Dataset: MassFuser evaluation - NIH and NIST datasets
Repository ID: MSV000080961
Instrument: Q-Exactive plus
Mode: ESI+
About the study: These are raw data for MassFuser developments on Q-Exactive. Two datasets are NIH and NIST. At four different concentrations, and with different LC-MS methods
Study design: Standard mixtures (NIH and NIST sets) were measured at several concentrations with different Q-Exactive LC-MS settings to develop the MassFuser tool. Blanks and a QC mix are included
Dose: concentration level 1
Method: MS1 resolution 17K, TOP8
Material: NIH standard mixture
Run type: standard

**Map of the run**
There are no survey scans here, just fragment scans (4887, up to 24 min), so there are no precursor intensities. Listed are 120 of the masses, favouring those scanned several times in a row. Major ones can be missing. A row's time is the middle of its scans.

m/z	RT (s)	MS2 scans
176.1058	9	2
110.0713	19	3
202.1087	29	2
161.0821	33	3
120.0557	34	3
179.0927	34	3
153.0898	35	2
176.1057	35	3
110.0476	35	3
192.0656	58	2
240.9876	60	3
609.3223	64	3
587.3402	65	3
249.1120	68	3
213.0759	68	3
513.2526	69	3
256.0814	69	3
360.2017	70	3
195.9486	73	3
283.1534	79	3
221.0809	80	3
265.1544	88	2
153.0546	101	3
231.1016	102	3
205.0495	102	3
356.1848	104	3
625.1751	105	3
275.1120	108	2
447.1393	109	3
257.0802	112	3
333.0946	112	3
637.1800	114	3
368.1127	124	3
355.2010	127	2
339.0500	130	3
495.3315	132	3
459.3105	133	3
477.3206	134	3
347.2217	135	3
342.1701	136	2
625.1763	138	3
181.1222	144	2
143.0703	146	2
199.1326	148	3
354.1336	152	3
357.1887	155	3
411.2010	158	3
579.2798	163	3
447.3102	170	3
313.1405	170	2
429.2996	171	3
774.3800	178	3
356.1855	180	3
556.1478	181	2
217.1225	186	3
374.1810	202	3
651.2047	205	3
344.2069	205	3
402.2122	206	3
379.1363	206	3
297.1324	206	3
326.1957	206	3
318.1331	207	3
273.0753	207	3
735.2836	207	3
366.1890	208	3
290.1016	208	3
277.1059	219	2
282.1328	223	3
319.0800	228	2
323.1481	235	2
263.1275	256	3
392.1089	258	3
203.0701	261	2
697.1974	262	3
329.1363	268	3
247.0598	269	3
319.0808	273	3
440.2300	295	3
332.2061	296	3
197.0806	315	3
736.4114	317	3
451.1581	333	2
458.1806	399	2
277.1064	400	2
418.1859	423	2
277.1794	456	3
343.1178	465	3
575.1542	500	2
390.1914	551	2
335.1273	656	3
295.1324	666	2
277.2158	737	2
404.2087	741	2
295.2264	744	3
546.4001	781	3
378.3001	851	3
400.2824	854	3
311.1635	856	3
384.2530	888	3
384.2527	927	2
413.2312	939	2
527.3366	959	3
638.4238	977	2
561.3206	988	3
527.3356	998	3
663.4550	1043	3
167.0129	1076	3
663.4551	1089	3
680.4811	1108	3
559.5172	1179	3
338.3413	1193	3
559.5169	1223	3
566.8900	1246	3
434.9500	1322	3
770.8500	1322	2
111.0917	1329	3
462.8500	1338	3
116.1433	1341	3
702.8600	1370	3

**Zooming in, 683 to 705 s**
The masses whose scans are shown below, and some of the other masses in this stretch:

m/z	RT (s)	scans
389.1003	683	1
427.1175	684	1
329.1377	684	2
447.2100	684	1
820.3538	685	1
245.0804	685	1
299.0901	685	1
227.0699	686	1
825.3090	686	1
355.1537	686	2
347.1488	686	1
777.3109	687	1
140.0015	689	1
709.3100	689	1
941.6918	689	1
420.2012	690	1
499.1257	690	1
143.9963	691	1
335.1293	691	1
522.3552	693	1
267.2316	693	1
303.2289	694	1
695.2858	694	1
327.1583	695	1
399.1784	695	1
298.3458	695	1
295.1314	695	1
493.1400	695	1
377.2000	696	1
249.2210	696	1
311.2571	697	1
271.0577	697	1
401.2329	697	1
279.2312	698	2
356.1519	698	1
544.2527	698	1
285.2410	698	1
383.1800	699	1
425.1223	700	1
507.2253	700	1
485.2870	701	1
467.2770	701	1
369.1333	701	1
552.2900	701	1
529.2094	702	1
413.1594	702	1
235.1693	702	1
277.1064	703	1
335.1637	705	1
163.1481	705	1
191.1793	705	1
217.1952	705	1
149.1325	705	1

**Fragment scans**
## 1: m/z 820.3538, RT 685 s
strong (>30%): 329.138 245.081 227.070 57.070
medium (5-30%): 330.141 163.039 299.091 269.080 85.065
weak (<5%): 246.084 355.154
Small ions: 85.065 C5H9O+, 57.070 C4H9+.

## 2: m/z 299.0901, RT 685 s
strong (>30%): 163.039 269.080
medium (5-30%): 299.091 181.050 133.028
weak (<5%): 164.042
The ion is C17H15O5+.
Peaks:
- 133.028: C8H5O2+
- 163.039: C9H7O3+
- 181.050: C9H9O4+
- 269.080: C16H13O4+ (CH2O lost)
- 299.091: precursor

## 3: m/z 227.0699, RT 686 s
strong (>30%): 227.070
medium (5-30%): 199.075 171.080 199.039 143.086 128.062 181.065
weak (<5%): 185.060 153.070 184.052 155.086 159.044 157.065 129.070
The ion is C14H11O3+.
Peaks:
- 128.062: C10H8+•
- 129.070: C10H9+ (C4H2O3 lost)
- 143.086: C11H11+ (C3O3 lost)
- 153.070: C12H9+ (C2H2O3 lost)
- 155.086: C12H11+ (C2O3 lost)
- 157.065: C11H9O+ (C3H2O2 lost)
- 159.044: C10H7O2+ (C4H4O lost)
- 171.080: C12H11O+ (C2O2 lost)
- 181.065: C13H9O+ (CH2O2 lost)
- 184.052: C12H8O2+•
- 185.060: C12H9O2+ (C2H2O lost)
- 199.039: C12H7O3+ (C2H4 lost)
- 199.075: C13H11O2+ (CO lost)
- 227.070: precursor

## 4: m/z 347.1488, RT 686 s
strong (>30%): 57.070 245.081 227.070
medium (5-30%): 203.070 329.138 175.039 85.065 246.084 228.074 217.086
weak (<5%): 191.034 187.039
The ion is C19H23O6+. Class: Coumarins and derivatives.
Peaks:
- 57.070: C4H9+
- 85.065: C5H9O+
- 175.039: C10H7O3+
- 187.039: C11H7O3+
- 191.034: C10H7O4+
- 203.070: C12H11O3+
- 217.086: C13H13O3+
- 227.070: C14H11O3+
- 245.081: C14H13O4+
- 329.138: C19H21O5+ (H2O lost)

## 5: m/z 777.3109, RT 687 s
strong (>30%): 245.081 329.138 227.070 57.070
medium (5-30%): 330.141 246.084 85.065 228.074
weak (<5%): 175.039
Ion formula probably C42H49O14+.
Peaks:
- 57.070: C4H9+
- 85.065: C5H9O+
- 175.039: C10H7O3+
- 227.070: C14H11O3+
- 245.081: C14H13O4+
- 329.138: C19H21O5+

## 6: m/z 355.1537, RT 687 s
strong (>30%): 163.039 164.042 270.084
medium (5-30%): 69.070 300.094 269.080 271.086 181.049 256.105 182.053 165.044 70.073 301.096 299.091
C21H23O5+; most likely C21H22O5 as [M+H]+. No structure assigned. Much of the strong signal is not assigned to this ion.

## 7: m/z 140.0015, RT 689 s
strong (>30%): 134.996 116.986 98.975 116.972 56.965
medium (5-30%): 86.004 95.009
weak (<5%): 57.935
Likely inorganic or metal-containing ion.

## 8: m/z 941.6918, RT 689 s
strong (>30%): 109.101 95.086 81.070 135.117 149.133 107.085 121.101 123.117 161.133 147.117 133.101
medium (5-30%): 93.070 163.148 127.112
Ion formula probably C53H97O13+.
Peaks:
- 81.070: C6H9+
- 93.070: C7H9+
- 95.086: C7H11+
- 107.085: C8H11+
- 109.101: C8H13+
- 121.101: C9H13+
- 123.117: C9H15+
- 127.112: C8H15O+
- 133.101: C10H13+
- 135.117: C10H15+
- 147.117: C11H15+
- 149.133: C11H17+
- 161.133: C12H17+
- 163.148: C12H19+

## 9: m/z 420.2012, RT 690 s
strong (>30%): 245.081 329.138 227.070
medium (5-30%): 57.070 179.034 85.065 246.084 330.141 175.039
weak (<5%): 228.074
C22H30NO7+; most likely C22H26O7 as [M+NH4]+. No structure assigned. Class: Coumarins and derivatives.
Peaks:
- 57.070: C4H9+
- 85.065: C5H9O+
- 175.039: C10H7O3+
- 179.034: C9H7O4+
- 227.070: C14H11O3+
- 245.081: C14H13O4+
- 329.138: C19H21O5+ (C3H9NO2 lost)

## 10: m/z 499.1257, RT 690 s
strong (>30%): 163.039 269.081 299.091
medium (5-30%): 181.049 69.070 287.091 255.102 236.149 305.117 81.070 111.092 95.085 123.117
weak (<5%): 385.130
Small ions: 123.117 C9H15+, 111.092 C6H11N2+, 95.085 C7H11+, 81.070 C6H9+, 69.070 C5H9+.

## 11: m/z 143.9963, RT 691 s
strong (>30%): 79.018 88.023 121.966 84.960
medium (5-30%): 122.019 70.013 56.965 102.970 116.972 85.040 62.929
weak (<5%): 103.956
Small ions: 79.018 C5H3O+.

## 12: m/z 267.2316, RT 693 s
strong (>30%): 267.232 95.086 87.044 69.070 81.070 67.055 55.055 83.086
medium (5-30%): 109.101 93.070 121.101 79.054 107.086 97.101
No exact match. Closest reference: FA 18:1 ([M+H-H2O]+ 265.2526), shifted by +1.9793 (+O -CH2). Ion formula C17H31O2+. The link is tentative.
Peaks:
- 55.055: C4H7+
- 67.055: C5H7+
- 69.070: C5H9+
- 79.054: C6H7+
- 81.070: C6H9+
- 83.086: C6H11+
- 87.044: C4H7O2+
- 93.070: C7H9+
- 95.086: C7H11+
- 97.101: C7H13+
- 107.086: C8H11+
- 109.101: C8H13+
- 121.101: C9H13+
- 267.232: precursor

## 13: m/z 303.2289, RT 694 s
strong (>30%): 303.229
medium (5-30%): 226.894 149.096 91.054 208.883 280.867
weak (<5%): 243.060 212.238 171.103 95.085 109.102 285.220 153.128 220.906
Small ions: 153.128 C10H17O+, 109.102 C8H13+, 95.085 C7H11+, 91.054 C7H7+.

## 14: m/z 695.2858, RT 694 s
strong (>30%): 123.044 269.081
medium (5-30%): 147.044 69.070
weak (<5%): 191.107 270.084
Small ions: 69.070 C5H9+. Candidate ion formulas, none certain: C29H47N2O17+, score 0.46.

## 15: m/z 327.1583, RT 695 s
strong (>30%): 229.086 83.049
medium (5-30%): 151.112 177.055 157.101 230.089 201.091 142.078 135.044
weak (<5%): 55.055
Tentatively CC(C)=CC(=O)CC1(C)c2c(c3c(C)cccc3oc2=O)OC1C (C20H22O4, [M+H]+).
Chance of each structure for C20H22O4 [M+H]+:
- CC(C)=CC(=O)CC1(C)c2c(c3c(C)cccc3oc2=O)OC1C: 0.52
- other: 0.48
Peaks:
- 55.055: C4H7+
- 83.049: C5H7O+
- 135.044: C8H7O2+
- 151.112: C10H15O+
- 157.101: C12H13+
- 177.055: C10H9O3+
- 201.091: C13H13O2+
- 229.086: C14H13O3+ (C6H10O lost)

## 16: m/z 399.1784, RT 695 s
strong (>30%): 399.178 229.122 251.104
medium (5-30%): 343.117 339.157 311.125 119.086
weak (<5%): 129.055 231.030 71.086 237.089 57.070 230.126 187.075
C21H28NaO6+; most likely C21H28O6 as [M+Na]+. No structure assigned.
Chance of each structure for C21H28O6 [M+Na]+:
- CC(=O)OC1CCC(C)C2(C)C(OC(=O)C(C)C)c3c(C)coc3C(=O)C12: 0.17
- CC(=O)OC1CCC2C(=O)c3occ(C)c3C(OC(=O)C(C)C)C2(C)C1C: 0.13
- CC(=O)OC1c2c(C)coc2C(=O)C2C(OC(=O)C(C)C)CCC(C)C12C: 0.06
- other: 0.64
Peaks:
- 57.070: C4H9+
- 71.086: C5H11+
- 119.086: C9H11+
- 129.055: C6H9O3+
- 187.075: C12H11O2+
- 229.122: C15H17O2+
- 231.030: C12H7O5+
- 237.089: C14H14NaO2+
- 251.104: C15H16NaO2+
- 311.125: C17H20NaO4+ (C4H8O2 lost)
- 339.157: C19H24NaO4+ (C2H4O2 lost)
- 343.117: C17H20NaO6+ (C4H8 lost)
- 399.178: precursor

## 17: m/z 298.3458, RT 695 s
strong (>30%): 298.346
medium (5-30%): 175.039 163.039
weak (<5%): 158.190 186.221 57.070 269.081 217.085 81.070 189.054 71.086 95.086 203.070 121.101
Small ions: 158.190 C10H24N+, 81.070 C6H9+, 71.086 C5H11+, 57.070 C4H9+.

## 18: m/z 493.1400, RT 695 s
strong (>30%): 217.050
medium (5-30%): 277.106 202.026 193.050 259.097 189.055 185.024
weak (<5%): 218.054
Candidate ion formulas, none certain: C21H27N4O6P2+, score 0.08.

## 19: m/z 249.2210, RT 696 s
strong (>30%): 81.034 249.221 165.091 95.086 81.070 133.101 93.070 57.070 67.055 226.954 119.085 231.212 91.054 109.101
The ion is C17H29O+.
Peaks:
- 57.070: C4H9+
- 67.055: C5H7+
- 81.034: C5H5O+
- 81.070: C6H9+
- 91.054: C7H7+
- 93.070: C7H9+
- 95.086: C7H11+
- 109.101: C8H13+
- 119.085: C9H11+
- 133.101: C10H13+
- 231.212: C17H27+ (H2O lost)
- 249.221: precursor

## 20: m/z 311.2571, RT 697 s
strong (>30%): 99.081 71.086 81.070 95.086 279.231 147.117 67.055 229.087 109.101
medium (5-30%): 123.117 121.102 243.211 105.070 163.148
Tentatively the lipid FA 18:2;O methyl ester (C19H34O3, [M+H]+).
Peaks:
- 67.055: C5H7+
- 71.086: C5H11+
- 81.070: C6H9+
- 95.086: C7H11+
- 99.081: C6H11O+
- 105.070: C8H9+
- 109.101: C8H13+
- 121.102: C9H13+
- 123.117: C9H15+
- 147.117: C11H15+
- 163.148: C12H19+
- 243.211: C18H27+
- 279.231: C18H31O2+ (CH4O lost)

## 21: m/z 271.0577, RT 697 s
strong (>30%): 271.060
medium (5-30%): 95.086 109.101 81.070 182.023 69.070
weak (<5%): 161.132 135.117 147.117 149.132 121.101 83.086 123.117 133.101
Small ions: 83.086 C6H11+, 81.070 C6H9+, 69.070 C5H9+. Candidate ion formulas, none certain: C11H15N2O2S2+, score 0.11.

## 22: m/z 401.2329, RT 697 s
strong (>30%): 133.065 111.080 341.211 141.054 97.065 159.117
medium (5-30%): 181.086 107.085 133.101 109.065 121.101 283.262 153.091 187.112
Ion formula probably C24H33O5+.
Peaks:
- 97.065: C6H9O+
- 107.085: C8H11+
- 109.065: C7H9O+
- 111.080: C7H11O+
- 121.101: C9H13+
- 133.065: C9H9O+
- 133.101: C10H13+
- 141.054: C7H9O3+
- 153.091: C9H13O2+
- 159.117: C12H15+
- 181.086: C10H13O3+
- 187.112: C13H15O+
- 341.211: C22H29O3+ (C2H4O2 lost)

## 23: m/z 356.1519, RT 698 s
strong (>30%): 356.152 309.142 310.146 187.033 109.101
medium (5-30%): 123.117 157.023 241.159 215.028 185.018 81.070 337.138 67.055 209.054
Small ions: 123.117 C9H15+, 109.101 C8H13+, 81.070 C6H9+, 67.055 C5H7+.

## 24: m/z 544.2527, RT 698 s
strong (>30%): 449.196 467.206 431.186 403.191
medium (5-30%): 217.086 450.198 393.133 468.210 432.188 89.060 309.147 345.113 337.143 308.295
C29H38NO9+; most likely C29H34O9 as [M+NH4]+. No structure assigned.
Peaks:
- 89.060: C4H9O2+
- 217.086: C13H13O3+
- 309.147: C20H21O3+
- 337.143: C21H21O4+
- 403.191: C26H27O4+
- 431.186: C27H27O5+
- 449.196: C27H29O6+
- 467.206: C27H31O7+ (C2H7NO2 lost)

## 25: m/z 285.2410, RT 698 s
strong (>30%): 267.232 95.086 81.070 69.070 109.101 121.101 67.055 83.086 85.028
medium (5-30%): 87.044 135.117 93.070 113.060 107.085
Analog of FA 18:1; mass difference +1.9793, +O -CH2. Likely C17H32O3, observed as [M+H]+. The formula is firmer than the structure.
Peaks:
- 67.055: C5H7+
- 69.070: C5H9+
- 81.070: C6H9+
- 83.086: C6H11+
- 87.044: C4H7O2+
- 93.070: C7H9+
- 95.086: C7H11+
- 107.085: C8H11+
- 109.101: C8H13+
- 113.060: C6H9O2+
- 121.101: C9H13+
- 135.117: C10H15+
- 267.232: C17H31O2+ (H2O lost)

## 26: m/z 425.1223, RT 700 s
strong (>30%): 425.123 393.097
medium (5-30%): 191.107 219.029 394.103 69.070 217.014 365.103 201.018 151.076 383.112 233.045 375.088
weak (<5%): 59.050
Ion formula probably C23H21O8+.
Peaks:
- 59.050: C3H7O+
- 69.070: C5H9+
- 151.076: C9H11O2+
- 191.107: C12H15O2+
- 219.029: C11H7O5+
- 233.045: C12H9O5+
- 365.103: C21H17O6+ (C2H4O2 lost)
- 375.088: C22H15O6+
- 383.112: C21H19O7+ (C2H2O lost)
- 393.097: C22H17O7+ (CH4O lost)
- 425.123: precursor

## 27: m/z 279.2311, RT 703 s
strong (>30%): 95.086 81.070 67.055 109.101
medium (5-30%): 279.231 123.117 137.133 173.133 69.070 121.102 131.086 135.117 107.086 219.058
The ion is C18H31O2+. Class: Fatty Acyls.
Peaks:
- 67.055: C5H7+
- 69.070: C5H9+
- 81.070: C6H9+
- 95.086: C7H11+
- 107.086: C8H11+
- 109.101: C8H13+
- 121.102: C9H13+
- 123.117: C9H15+
- 131.086: C10H11+
- 135.117: C10H15+
- 137.133: C10H17+
- 279.231: precursor

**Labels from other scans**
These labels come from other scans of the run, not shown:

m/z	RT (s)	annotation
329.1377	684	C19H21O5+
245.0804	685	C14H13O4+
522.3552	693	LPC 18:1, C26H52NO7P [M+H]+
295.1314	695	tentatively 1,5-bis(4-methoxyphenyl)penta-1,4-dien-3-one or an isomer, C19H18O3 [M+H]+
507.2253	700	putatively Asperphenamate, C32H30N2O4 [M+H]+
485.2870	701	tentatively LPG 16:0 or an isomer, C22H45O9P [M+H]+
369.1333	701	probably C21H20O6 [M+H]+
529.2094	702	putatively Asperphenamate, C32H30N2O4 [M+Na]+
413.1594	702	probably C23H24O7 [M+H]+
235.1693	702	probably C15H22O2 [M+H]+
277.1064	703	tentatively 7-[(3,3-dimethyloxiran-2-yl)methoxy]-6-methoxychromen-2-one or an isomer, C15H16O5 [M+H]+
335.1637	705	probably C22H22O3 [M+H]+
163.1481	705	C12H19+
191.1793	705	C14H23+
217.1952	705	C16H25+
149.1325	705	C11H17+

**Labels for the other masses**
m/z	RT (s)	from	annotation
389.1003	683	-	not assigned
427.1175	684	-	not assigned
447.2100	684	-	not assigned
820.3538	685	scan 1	not assigned
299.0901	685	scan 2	C17H15O5+
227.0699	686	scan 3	C14H11O3+
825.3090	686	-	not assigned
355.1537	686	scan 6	probably C21H22O5 [M+H]+ (the spectrum may be mixed)
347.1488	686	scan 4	C19H23O6+
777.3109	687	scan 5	tentatively C42H49O14+
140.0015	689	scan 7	probably an inorganic or metal-containing ion
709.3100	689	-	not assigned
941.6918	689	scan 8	tentatively C53H97O13+
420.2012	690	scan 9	probably C22H26O7 [M+NH4]+
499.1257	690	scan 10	not assigned
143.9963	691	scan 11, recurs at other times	not assigned (perhaps background, or a peak's tail)
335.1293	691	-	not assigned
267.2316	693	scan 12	C17H31O2+
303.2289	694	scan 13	not assigned
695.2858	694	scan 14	not assigned
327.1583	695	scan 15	tentatively CC(C)=CC(=O)CC1(C)c2c(c3c(C)cccc3oc2=O)OC1C, C20H22O4 [M+H]+
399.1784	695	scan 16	probably C21H28O6 [M+Na]+
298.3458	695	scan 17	not assigned
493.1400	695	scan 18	not assigned
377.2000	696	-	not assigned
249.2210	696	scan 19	C17H29O+
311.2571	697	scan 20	tentatively FA 18:2;O methyl ester, C19H34O3 [M+H]+
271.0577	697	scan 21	not assigned
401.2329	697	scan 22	tentatively C24H33O5+
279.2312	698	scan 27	C18H31O2+
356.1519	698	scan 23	not assigned
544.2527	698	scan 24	probably C29H34O9 [M+NH4]+
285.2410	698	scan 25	probably C17H32O3 [M+H]+
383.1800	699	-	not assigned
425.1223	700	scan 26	tentatively C23H21O8+
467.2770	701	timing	probably [M+H-H2O]+ of the molecule that gives 485.2870 (tentatively LPG 16:0 or an isomer)
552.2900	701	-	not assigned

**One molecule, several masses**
- At 701 s, 2 masses probably come from one molecule, tentatively LPG 16:0 or an isomer (C22H45O9P): 485.2870 [M+H]+ and 467.2770 [M+H-H2O]+.